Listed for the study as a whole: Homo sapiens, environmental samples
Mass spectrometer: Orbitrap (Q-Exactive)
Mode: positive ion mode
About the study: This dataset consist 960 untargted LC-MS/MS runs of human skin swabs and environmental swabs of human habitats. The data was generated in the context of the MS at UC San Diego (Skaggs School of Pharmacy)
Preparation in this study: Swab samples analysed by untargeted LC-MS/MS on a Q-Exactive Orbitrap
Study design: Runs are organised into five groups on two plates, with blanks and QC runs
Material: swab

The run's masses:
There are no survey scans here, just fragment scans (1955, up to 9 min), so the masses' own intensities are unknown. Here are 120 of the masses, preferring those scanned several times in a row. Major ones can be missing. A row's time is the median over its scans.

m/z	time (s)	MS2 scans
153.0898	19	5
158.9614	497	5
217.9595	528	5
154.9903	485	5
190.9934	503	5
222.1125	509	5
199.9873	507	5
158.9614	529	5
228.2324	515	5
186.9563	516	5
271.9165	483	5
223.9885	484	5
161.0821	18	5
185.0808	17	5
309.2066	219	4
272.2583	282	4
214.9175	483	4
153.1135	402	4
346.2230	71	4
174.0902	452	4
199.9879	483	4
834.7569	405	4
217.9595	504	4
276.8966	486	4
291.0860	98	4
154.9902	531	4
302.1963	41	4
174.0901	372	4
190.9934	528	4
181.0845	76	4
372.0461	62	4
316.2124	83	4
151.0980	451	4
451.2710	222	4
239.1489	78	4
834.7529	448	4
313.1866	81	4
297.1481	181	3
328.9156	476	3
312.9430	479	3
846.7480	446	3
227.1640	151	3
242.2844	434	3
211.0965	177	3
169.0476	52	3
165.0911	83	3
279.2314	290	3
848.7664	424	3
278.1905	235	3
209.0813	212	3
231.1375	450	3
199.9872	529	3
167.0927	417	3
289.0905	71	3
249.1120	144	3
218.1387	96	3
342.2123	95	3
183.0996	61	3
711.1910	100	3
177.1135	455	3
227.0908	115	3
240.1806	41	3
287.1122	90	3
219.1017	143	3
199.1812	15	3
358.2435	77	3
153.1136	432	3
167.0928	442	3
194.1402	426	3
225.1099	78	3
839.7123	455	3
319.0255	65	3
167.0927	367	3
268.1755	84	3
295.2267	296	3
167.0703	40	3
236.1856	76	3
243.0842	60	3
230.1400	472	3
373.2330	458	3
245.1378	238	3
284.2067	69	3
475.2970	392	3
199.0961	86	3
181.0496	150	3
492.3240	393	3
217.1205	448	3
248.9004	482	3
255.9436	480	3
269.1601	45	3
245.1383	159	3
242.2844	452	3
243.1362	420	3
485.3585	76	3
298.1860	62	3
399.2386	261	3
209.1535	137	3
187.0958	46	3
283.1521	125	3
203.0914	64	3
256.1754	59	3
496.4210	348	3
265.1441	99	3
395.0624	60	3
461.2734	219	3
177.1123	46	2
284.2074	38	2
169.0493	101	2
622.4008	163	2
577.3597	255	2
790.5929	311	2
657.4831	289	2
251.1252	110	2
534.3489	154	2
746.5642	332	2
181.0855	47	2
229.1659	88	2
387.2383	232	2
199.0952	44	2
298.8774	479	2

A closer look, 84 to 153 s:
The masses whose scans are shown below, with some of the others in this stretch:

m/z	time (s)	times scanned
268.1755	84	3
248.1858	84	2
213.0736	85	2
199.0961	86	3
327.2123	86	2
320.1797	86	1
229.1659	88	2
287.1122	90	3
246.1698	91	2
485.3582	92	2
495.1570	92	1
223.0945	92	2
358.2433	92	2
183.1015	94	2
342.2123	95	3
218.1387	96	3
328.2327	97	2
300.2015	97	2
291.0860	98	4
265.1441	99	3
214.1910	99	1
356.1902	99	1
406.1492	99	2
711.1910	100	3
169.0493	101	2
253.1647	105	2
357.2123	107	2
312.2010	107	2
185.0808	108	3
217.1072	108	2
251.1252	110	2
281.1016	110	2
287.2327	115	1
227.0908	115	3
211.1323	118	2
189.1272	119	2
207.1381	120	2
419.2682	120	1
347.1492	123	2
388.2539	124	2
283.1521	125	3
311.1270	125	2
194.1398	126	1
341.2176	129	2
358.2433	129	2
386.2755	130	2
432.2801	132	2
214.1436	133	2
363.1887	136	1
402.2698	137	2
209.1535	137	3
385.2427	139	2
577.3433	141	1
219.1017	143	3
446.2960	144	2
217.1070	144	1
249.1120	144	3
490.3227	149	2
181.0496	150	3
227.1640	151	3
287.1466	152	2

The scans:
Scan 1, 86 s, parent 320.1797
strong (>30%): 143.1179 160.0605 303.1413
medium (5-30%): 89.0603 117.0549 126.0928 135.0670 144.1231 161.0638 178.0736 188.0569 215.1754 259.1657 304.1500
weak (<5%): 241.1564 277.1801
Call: Low-mass fragments fit 143.1179 C7H15N2O+, 135.0670 C6H7N4+, 117.0549 C5H9O3+, 89.0603 C4H9O2+.

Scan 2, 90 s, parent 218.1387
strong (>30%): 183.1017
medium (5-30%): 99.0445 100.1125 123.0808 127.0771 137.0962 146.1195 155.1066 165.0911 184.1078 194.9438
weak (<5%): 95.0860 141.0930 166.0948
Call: Ion C10H20NO4+, likely [M+NH4]+ of C10H16O4; structure open. (p = 0.99).
Annotated peaks:
  183.1017 C10H15O3+
  165.0911 C10H13O2+
  155.1066 C9H15O2+
  137.0962 C9H13O+
  123.0808 C8H11O+
  99.0445 C5H7O2+
  95.0860 C7H11+
Chance of each structure for C10H16O4 [M+NH4]+:
  6,9-dioxo-decanoic acid, CC(=O)CCC(=O)CCCCC(=O)O: 0.18
  other: 0.82

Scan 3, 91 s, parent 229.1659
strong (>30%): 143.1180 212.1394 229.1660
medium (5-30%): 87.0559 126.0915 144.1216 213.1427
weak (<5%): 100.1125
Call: Ion C10H21N4O2+, likely [M+H]+ of C10H20N4O2; structure open. (p = 0.80).
Annotated peaks:
  229.1660 C10H21N4O2+ (precursor)
  212.1394 C10H18N3O2+
  143.1180 C7H15N2O+
  126.0915 C7H12NO+
  100.1125 C6H14N+
  87.0559 C3H7N2O+
Chance of each structure for C10H20N4O2 [M+H]+:
  NCCCCCCNC(=O)N1CCNC1=O (in silico): 0.16
  O=C1NCCCCCCNC(=O)NCCN1 (in silico): 0.04
  other: 0.80

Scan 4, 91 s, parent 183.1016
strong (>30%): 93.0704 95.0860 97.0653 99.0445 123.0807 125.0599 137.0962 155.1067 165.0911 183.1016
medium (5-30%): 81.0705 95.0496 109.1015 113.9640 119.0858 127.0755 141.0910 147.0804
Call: Composition C10H15O3+; not identified further. (p = 1.00).
Annotated peaks:
  183.1016 C10H15O3+ (precursor)
  165.0911 C10H13O2+
  155.1067 C9H15O2+
  147.0804 C10H11O+
  141.0910 C8H13O2+
  137.0962 C9H13O+
  127.0755 C7H11O2+
  125.0599 C7H9O2+
  123.0807 C8H11O+
  119.0858 C9H11+
  109.1015 C8H13+
  99.0445 C5H7O2+
  97.0653 C6H9O+
  95.0860 C7H11+
  95.0496 C6H7O+
  93.0704 C7H9+
  81.0705 C6H9+

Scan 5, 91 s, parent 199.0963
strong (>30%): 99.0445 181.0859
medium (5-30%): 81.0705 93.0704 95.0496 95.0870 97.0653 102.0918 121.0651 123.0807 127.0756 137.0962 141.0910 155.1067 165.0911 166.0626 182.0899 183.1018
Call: Ion C10H15O4+, likely [M+H]+ of C10H14O4; structure open. (p = 0.95).
Annotated peaks:
  181.0859 C10H13O3+
  166.0626 C9H10O3+•
  155.1067 C9H15O2+
  141.0910 C8H13O2+
  137.0962 C9H13O+
  127.0756 C7H11O2+
  123.0807 C8H11O+
  121.0651 C8H9O+
  99.0445 C5H7O2+
  97.0653 C6H9O+
  95.0496 C6H7O+
  93.0704 C7H9+
  81.0705 C6H9+

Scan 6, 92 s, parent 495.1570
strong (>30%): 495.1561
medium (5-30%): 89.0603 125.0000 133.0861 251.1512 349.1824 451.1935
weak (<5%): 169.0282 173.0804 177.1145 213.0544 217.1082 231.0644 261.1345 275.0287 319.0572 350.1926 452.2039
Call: Low-mass fragments fit 89.0603 C4H9O2+. Possible markers: 89.0603 (polyethylene glycol unit).

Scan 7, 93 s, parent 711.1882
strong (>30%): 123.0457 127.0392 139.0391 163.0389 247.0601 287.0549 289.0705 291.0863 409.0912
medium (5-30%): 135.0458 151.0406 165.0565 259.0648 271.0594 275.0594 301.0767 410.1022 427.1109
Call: Ion C35H35O16+, likely [M+H]+ of C35H34O16; structure open. (p = 0.97). Likely class: Flavonoids.
Annotated peaks:
  409.0912 C22H17O8+
  301.0767 C9H17O11+
  291.0863 C15H15O6+
  289.0705 C15H13O6+
  287.0549 C15H11O6+
  247.0601 C13H11O5+
  163.0389 C9H7O3+
  139.0391 C7H7O3+
  127.0392 C6H7O3+
Chance of each structure for C35H34O16 [M+H]+:
  Oc1cc(O)c2c(c1)OC(c1ccc(O)c(O)c1)C(OC1OCC(O)C(O)C1O)C2c1c(O)cc(O)c2c1OC(c1ccc(O)c(O)c1)C(O)C2 (in silico): 0.16
  Oc1cc(O)c2c(c1)OC(c1ccc(O)c(O)c1)C(O)C2c1c(OC2OCC(O)C(O)C2O)cc(O)c2c1OC(c1ccc(O)c(O)c1)C(O)C2: 0.06
  other: 0.78

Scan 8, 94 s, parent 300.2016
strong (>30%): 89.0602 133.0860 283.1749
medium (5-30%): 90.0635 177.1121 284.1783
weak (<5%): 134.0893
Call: C12H26O7, seen as [M+NH4]+; assigned to Hexaethylene glycol, OCCOCCOCCOCCOCCOCCO. (p = 0.94). Likely class: Organooxygen compounds.
Annotated peaks:
  283.1749 C12H27O7+
  89.0602 C4H9O2+ (*CCOCCO)
Chance of each structure for C12H26O7 [M+NH4]+:
  Hexaethylene glycol, OCCOCCOCCOCCOCCOCCO: 0.94
  other: 0.06

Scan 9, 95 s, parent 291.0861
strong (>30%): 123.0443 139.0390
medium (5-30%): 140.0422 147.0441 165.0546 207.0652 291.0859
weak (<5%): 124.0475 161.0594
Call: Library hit: epicatechin; C15H14O6; [M+H]+; Oc1cc(O)c2c(c1)OC(c1ccc(O)c(O)c1)C(O)C2. Alternative with the same formula: 3`,4,4`,5,7-Pentahydroxyflavan (Oc1cc(O)c2c(c1)OC(c1ccc(O)c(O)c1)CC2O). Compound class: Phenylpropanoids and polyketides / Flavonoids.
Annotated peaks:
  291.0859 C15H15O6+ (precursor)
  207.0652 C11H11O4+
  165.0546 C9H9O3+
  161.0594 C10H9O2+
  147.0441 C9H7O2+
  139.0390 C7H7O3+
  123.0443 C7H7O2+

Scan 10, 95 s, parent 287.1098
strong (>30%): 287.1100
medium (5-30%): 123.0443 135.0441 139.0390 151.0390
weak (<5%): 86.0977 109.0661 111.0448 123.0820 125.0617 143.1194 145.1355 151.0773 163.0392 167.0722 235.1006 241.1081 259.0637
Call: Low-mass fragments fit 123.0443 C7H7O2+, 111.0448 C6H7O2+.

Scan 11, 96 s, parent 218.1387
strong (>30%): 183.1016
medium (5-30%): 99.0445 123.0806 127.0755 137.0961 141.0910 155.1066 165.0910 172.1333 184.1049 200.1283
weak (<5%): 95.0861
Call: Composition C10H20NO4+; not identified further. (p = 1.00).
Annotated peaks:
  200.1283 C10H18NO3+
  183.1016 C10H15O3+
  172.1333 C9H18NO2+
  165.0910 C10H13O2+
  155.1066 C9H15O2+
  141.0910 C8H13O2+
  137.0961 C9H13O+
  127.0755 C7H11O2+
  123.0806 C8H11O+
  99.0445 C5H7O2+
  95.0861 C7H11+

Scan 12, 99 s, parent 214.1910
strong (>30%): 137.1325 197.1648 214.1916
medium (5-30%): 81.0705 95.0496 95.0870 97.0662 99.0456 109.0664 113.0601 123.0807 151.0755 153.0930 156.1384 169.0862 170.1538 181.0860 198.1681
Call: Ion C11H24N3O+, likely [M+H]+ of C11H23N3O; structure open. (p = 0.90).
Annotated peaks:
  214.1916 C11H24N3O+ (precursor)
  197.1648 C11H21N2O+
  170.1538 C10H20NO+
  156.1384 C9H18NO+
  137.1325 C10H17+
  95.0496 C6H7O+
  81.0705 C6H9+
Chance of each structure for C11H23N3O [M+H]+:
  (5-amino-1,3,3-trimethylcyclohexyl)methylurea, CC1(C)CC(N)CC(C)(CNC(N)=O)C1: 0.23
  [3-(aminomethyl)-3,5,5-trimethylcyclohexyl]urea, CC1(C)CC(NC(N)=O)CC(C)(CN)C1: 0.04
  other: 0.73

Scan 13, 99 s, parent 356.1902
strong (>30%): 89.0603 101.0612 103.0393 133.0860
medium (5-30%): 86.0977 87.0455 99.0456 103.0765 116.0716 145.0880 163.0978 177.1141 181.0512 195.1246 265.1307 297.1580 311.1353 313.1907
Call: Best ion formula, uncertain: C14H30NO9+. This scan alone may not settle the call. (p = 0.67).
Annotated peaks:
  311.1353 C12H23O9+
  265.1307 C14H19NO4+•
  163.0978 C7H15O4+
  103.0765 C5H11O2+
  103.0393 C4H7O3+
  89.0603 C4H9O2+

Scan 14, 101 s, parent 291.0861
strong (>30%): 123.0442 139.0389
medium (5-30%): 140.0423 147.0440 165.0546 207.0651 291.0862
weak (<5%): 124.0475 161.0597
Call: Neutral formula C15H14O6 ([M+H]+); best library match epicatechin, SMILES Oc1cc(O)c2c(c1)OC(c1ccc(O)c(O)c1)C(O)C2. The spectrum does not separate it from 3`,4,4`,5,7-Pentahydroxyflavan (Oc1cc(O)c2c(c1)OC(c1ccc(O)c(O)c1)CC2O). Belongs to Flavonoids.
Annotated peaks:
  291.0862 C15H15O6+ (precursor)
  207.0651 C11H11O4+
  165.0546 C9H9O3+
  161.0597 C10H9O2+
  147.0440 C9H7O2+
  139.0389 C7H7O3+
  123.0442 C7H7O2+

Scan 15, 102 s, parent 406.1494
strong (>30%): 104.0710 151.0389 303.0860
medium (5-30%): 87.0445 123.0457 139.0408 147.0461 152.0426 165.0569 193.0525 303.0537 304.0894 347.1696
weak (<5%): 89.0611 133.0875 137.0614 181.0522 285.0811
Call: Ion C20H24NO8+, likely [M+H]+ of C20H23NO8; structure open. (p = 0.95). Likely class: Flavonoids.
Annotated peaks:
  303.0860 C16H15O6+
  151.0389 C8H7O3+
  104.0710 C4H10NO2+
  87.0445 C4H7O2+
Chance of each structure for C20H23NO8 [M+H]+:
  O=C(O)CCCNCc1c(O)cc(O)c2c1OC(c1ccc(O)c(O)c1)C(O)C2 (in silico): 0.20
  other: 0.80

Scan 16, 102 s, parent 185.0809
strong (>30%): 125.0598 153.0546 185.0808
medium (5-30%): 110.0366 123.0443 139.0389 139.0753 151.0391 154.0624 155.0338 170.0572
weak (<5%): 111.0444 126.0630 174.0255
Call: Formula C9H12O4, ion [M+H]+. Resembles 3,4,5-Trimethoxyphenol (COc1cc(O)cc(OC)c1OC) but not peak for peak; possibly an isomer. Compound class: Benzenoids > Phenols.
Annotated peaks:
  185.0808 C9H13O4+ (precursor)
  155.0338 C7H7O4+
  154.0624 C8H10O3+•
  153.0546 C8H9O3+
  139.0389 C7H7O3+
  125.0598 C7H9O2+
  123.0443 C7H7O2+
  111.0444 C6H7O2+

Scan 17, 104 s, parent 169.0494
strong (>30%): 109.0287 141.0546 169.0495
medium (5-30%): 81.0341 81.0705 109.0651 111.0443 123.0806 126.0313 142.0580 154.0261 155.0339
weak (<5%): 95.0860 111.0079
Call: Composition C8H9O4+; not identified further. (p = 1.00).
Annotated peaks:
  169.0495 C8H9O4+ (precursor)
  155.0339 C7H7O4+
  141.0546 C7H9O3+
  126.0313 C6H6O3+•
  111.0443 C6H7O2+
  111.0079 C5H3O3+
  109.0287 C6H5O2+
  81.0705 C6H9+
  81.0341 C5H5O+

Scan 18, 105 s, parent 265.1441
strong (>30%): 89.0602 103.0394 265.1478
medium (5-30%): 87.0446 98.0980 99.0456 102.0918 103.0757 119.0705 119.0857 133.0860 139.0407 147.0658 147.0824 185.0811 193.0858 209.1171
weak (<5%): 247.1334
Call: Ion C15H21O4+, likely [M+H]+ of C15H20O4; structure open. (p = 0.93).
Annotated peaks:
  247.1334 C15H19O3+
  209.1171 C12H17O3+
  193.0858 C11H13O3+
  185.0811 C9H13O4+
  147.0658 C6H11O4+
  119.0857 C9H11+
  119.0705 C5H11O3+
  103.0757 C5H11O2+
  103.0394 C4H7O3+
  87.0446 C4H7O2+

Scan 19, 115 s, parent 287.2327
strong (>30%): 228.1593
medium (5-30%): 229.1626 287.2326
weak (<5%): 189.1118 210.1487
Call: Neutral losses: C3H9N to 228.1593. Candidate ion formulas, none certain: C15H31N2O3+ 0.67. The first would be C15H30N2O3 as [M+H]+. If C15H31N2O3+: peaks explained: 228.1593 C12H22NO3+, 210.1487 C12H20NO2+.

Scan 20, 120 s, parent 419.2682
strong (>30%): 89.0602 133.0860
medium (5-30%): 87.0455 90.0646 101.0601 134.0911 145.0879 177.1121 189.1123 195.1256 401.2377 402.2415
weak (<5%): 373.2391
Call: Candidate ion formulas, none certain: C19H39N4O4S+ 0.70. The first would be C19H38N4O4S as [M+H]+. If C19H39N4O4S+: assigned ions: 402.2415 C19H36N3O4S+, 189.1123 C9H17O4+, 101.0601 C5H9O2+.

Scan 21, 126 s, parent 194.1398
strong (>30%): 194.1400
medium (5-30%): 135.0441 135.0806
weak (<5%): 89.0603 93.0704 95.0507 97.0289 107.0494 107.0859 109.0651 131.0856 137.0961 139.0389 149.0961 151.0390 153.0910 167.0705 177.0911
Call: Best ion formula, uncertain: C9H16N5+. This spectrum alone may not be enough to confirm it.

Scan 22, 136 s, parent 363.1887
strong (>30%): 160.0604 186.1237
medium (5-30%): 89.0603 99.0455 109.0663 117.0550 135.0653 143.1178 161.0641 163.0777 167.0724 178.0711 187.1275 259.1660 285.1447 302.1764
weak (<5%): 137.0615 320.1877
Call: Best ion formula, uncertain: C17H28N2NaO5+. This spectrum alone may not be enough to confirm it. (p = 0.53).
Annotated peaks:
  285.1447 C13H21N2O5+
  259.1660 C12H23N2O4+
  178.0711 C6H12NO5+
  160.0604 C6H10NO4+
  143.1178 C7H15N2O+
  135.0653 C5H11O4+
  117.0550 C5H9O3+

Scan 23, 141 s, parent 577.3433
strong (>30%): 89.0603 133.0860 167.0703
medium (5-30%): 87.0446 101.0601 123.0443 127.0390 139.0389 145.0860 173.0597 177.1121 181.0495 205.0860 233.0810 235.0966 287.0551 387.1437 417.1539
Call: Best ion formula, uncertain: C25H53O14+. (p = 0.63).
Annotated peaks:
  235.0966 C13H15O4+
  233.0810 C13H13O4+
  205.0860 C12H13O3+
  181.0495 C9H9O4+
  177.1121 C8H17O4+
  173.0597 C11H9O2+
  167.0703 C9H11O3+
  145.0860 C7H13O3+
  139.0389 C7H7O3+
  127.0390 C6H7O3+
  123.0443 C7H7O2+
  101.0601 C5H9O2+
  89.0603 C4H9O2+
  87.0446 C4H7O2+

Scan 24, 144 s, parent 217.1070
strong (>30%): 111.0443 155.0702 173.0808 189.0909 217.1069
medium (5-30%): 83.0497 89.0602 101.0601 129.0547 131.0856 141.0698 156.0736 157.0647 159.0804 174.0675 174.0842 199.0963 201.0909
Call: Tentatively Lactone G (AA-DEG), O=C1CCCCC(=O)OCCOCCO1 or a related isomer (C10H16O5, [M+H]+). (p = 0.60).
Annotated peaks:
  217.1069 C10H17O5+ (precursor)
  199.0963 C10H15O4+
  173.0808 C8H13O4+
  155.0702 C8H11O3+
  129.0547 C6H9O3+
  111.0443 C6H7O2+
  101.0601 C5H9O2+
  89.0602 C4H9O2+
  83.0497 C5H7O+
Chance of each structure for C10H16O5 [M+H]+:
  Lactone G (AA-DEG), O=C1CCCCC(=O)OCCOCCO1: 0.30
  other: 0.70

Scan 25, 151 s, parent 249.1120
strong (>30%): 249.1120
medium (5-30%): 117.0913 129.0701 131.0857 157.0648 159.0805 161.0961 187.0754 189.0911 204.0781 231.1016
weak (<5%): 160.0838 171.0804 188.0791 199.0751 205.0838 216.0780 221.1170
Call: Composition C14H17O4+; not identified further. (p = 1.00).
Annotated peaks:
  249.1120 C14H17O4+ (precursor)
  231.1016 C14H15O3+
  221.1170 C13H17O3+
  216.0780 C13H12O3+•
  204.0781 C12H12O3+•
  199.0751 C13H11O2+
  189.0911 C12H13O2+
  187.0754 C12H11O2+
  171.0804 C12H11O+
  161.0961 C11H13O+
  159.0805 C11H11O+
  157.0648 C11H9O+
  131.0857 C10H11+
  129.0701 C10H9+
  117.0913 C6H13O2+

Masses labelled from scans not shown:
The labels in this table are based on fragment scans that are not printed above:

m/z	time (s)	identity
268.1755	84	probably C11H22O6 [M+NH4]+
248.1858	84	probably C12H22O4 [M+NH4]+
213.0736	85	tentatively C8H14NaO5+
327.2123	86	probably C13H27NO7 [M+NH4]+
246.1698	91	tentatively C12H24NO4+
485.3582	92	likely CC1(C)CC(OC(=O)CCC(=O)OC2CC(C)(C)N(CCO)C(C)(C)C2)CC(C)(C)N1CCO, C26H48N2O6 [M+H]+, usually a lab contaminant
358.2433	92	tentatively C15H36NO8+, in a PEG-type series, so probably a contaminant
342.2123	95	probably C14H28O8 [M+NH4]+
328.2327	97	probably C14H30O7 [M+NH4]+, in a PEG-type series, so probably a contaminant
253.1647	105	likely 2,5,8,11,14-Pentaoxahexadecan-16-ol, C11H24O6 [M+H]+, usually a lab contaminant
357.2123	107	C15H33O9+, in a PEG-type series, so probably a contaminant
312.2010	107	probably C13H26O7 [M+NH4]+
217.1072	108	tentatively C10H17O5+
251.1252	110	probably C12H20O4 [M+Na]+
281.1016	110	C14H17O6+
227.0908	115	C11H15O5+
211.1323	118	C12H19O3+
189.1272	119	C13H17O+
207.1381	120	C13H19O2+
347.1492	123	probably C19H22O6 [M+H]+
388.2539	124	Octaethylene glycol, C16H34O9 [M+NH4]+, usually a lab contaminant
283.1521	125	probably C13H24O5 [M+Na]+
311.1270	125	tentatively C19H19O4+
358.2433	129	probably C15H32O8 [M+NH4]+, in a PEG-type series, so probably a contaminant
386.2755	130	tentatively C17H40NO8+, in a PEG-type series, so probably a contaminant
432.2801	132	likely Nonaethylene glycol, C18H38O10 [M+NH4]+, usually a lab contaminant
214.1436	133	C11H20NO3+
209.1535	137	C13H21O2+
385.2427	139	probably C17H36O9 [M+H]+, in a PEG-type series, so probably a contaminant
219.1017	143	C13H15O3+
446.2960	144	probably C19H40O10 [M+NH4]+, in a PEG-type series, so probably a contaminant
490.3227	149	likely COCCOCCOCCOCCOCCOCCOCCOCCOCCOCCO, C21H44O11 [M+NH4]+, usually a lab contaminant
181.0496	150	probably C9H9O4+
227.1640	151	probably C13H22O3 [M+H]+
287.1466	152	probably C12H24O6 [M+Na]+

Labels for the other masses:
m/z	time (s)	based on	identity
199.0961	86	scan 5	probably C10H14O4 [M+H]+
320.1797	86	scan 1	unknown
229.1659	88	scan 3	probably C10H20N4O2 [M+H]+
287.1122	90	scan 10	unknown
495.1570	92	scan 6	unknown
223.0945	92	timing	probably [M+Na]+ of the molecule that gives 218.1387 (C10H16O4)
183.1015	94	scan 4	C10H15O3+
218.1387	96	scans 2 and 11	probably C10H16O4 [M+NH4]+
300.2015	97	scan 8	Hexaethylene glycol, C12H26O7 [M+NH4]+, usually a lab contaminant
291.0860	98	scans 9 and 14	putatively epicatechin or an isomer, C15H14O6 [M+H]+
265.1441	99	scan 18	probably C15H20O4 [M+H]+
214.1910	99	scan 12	probably C11H23N3O [M+H]+
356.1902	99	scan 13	tentatively C14H30NO9+
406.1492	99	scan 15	probably C20H23NO8 [M+H]+
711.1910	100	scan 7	probably C35H34O16 [M+H]+
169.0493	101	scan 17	C8H9O4+
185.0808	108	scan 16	tentatively 3,4,5-Trimethoxyphenol or an isomer, C9H12O4 [M+H]+
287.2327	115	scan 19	unknown
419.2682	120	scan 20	unknown
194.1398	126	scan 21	tentatively C9H16N5+
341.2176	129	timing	probably [M+H]+ of the molecule that gives 358.2433 (C15H32O8), in a PEG-type series, so probably a contaminant
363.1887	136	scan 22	tentatively C17H28N2NaO5+
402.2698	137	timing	probably [M+NH4]+ of the molecule that gives 385.2427 (C17H36O9), in a PEG-type series, so probably a contaminant
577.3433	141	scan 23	tentatively C25H53O14+, in a PEG-type series, so probably a contaminant
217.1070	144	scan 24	tentatively Lactone G (AA-DEG) or an isomer, C10H16O5 [M+H]+, usually a lab contaminant
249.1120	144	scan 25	C14H17O4+

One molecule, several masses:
- At 96 s, 2 masses probably come from one molecule, C10H16O4: 218.1387 [M+NH4]+ and 223.0945 [M+Na]+.
- At 129 s, 2 masses probably come from one molecule, C15H32O8, in a PEG-type series, so probably a contaminant: 358.2433 [M+NH4]+ and 341.2176 [M+H]+.
- At 139 s, 2 masses probably come from one molecule, C17H36O9, in a PEG-type series, so probably a contaminant: 385.2427 [M+H]+ and 402.2698 [M+NH4]+.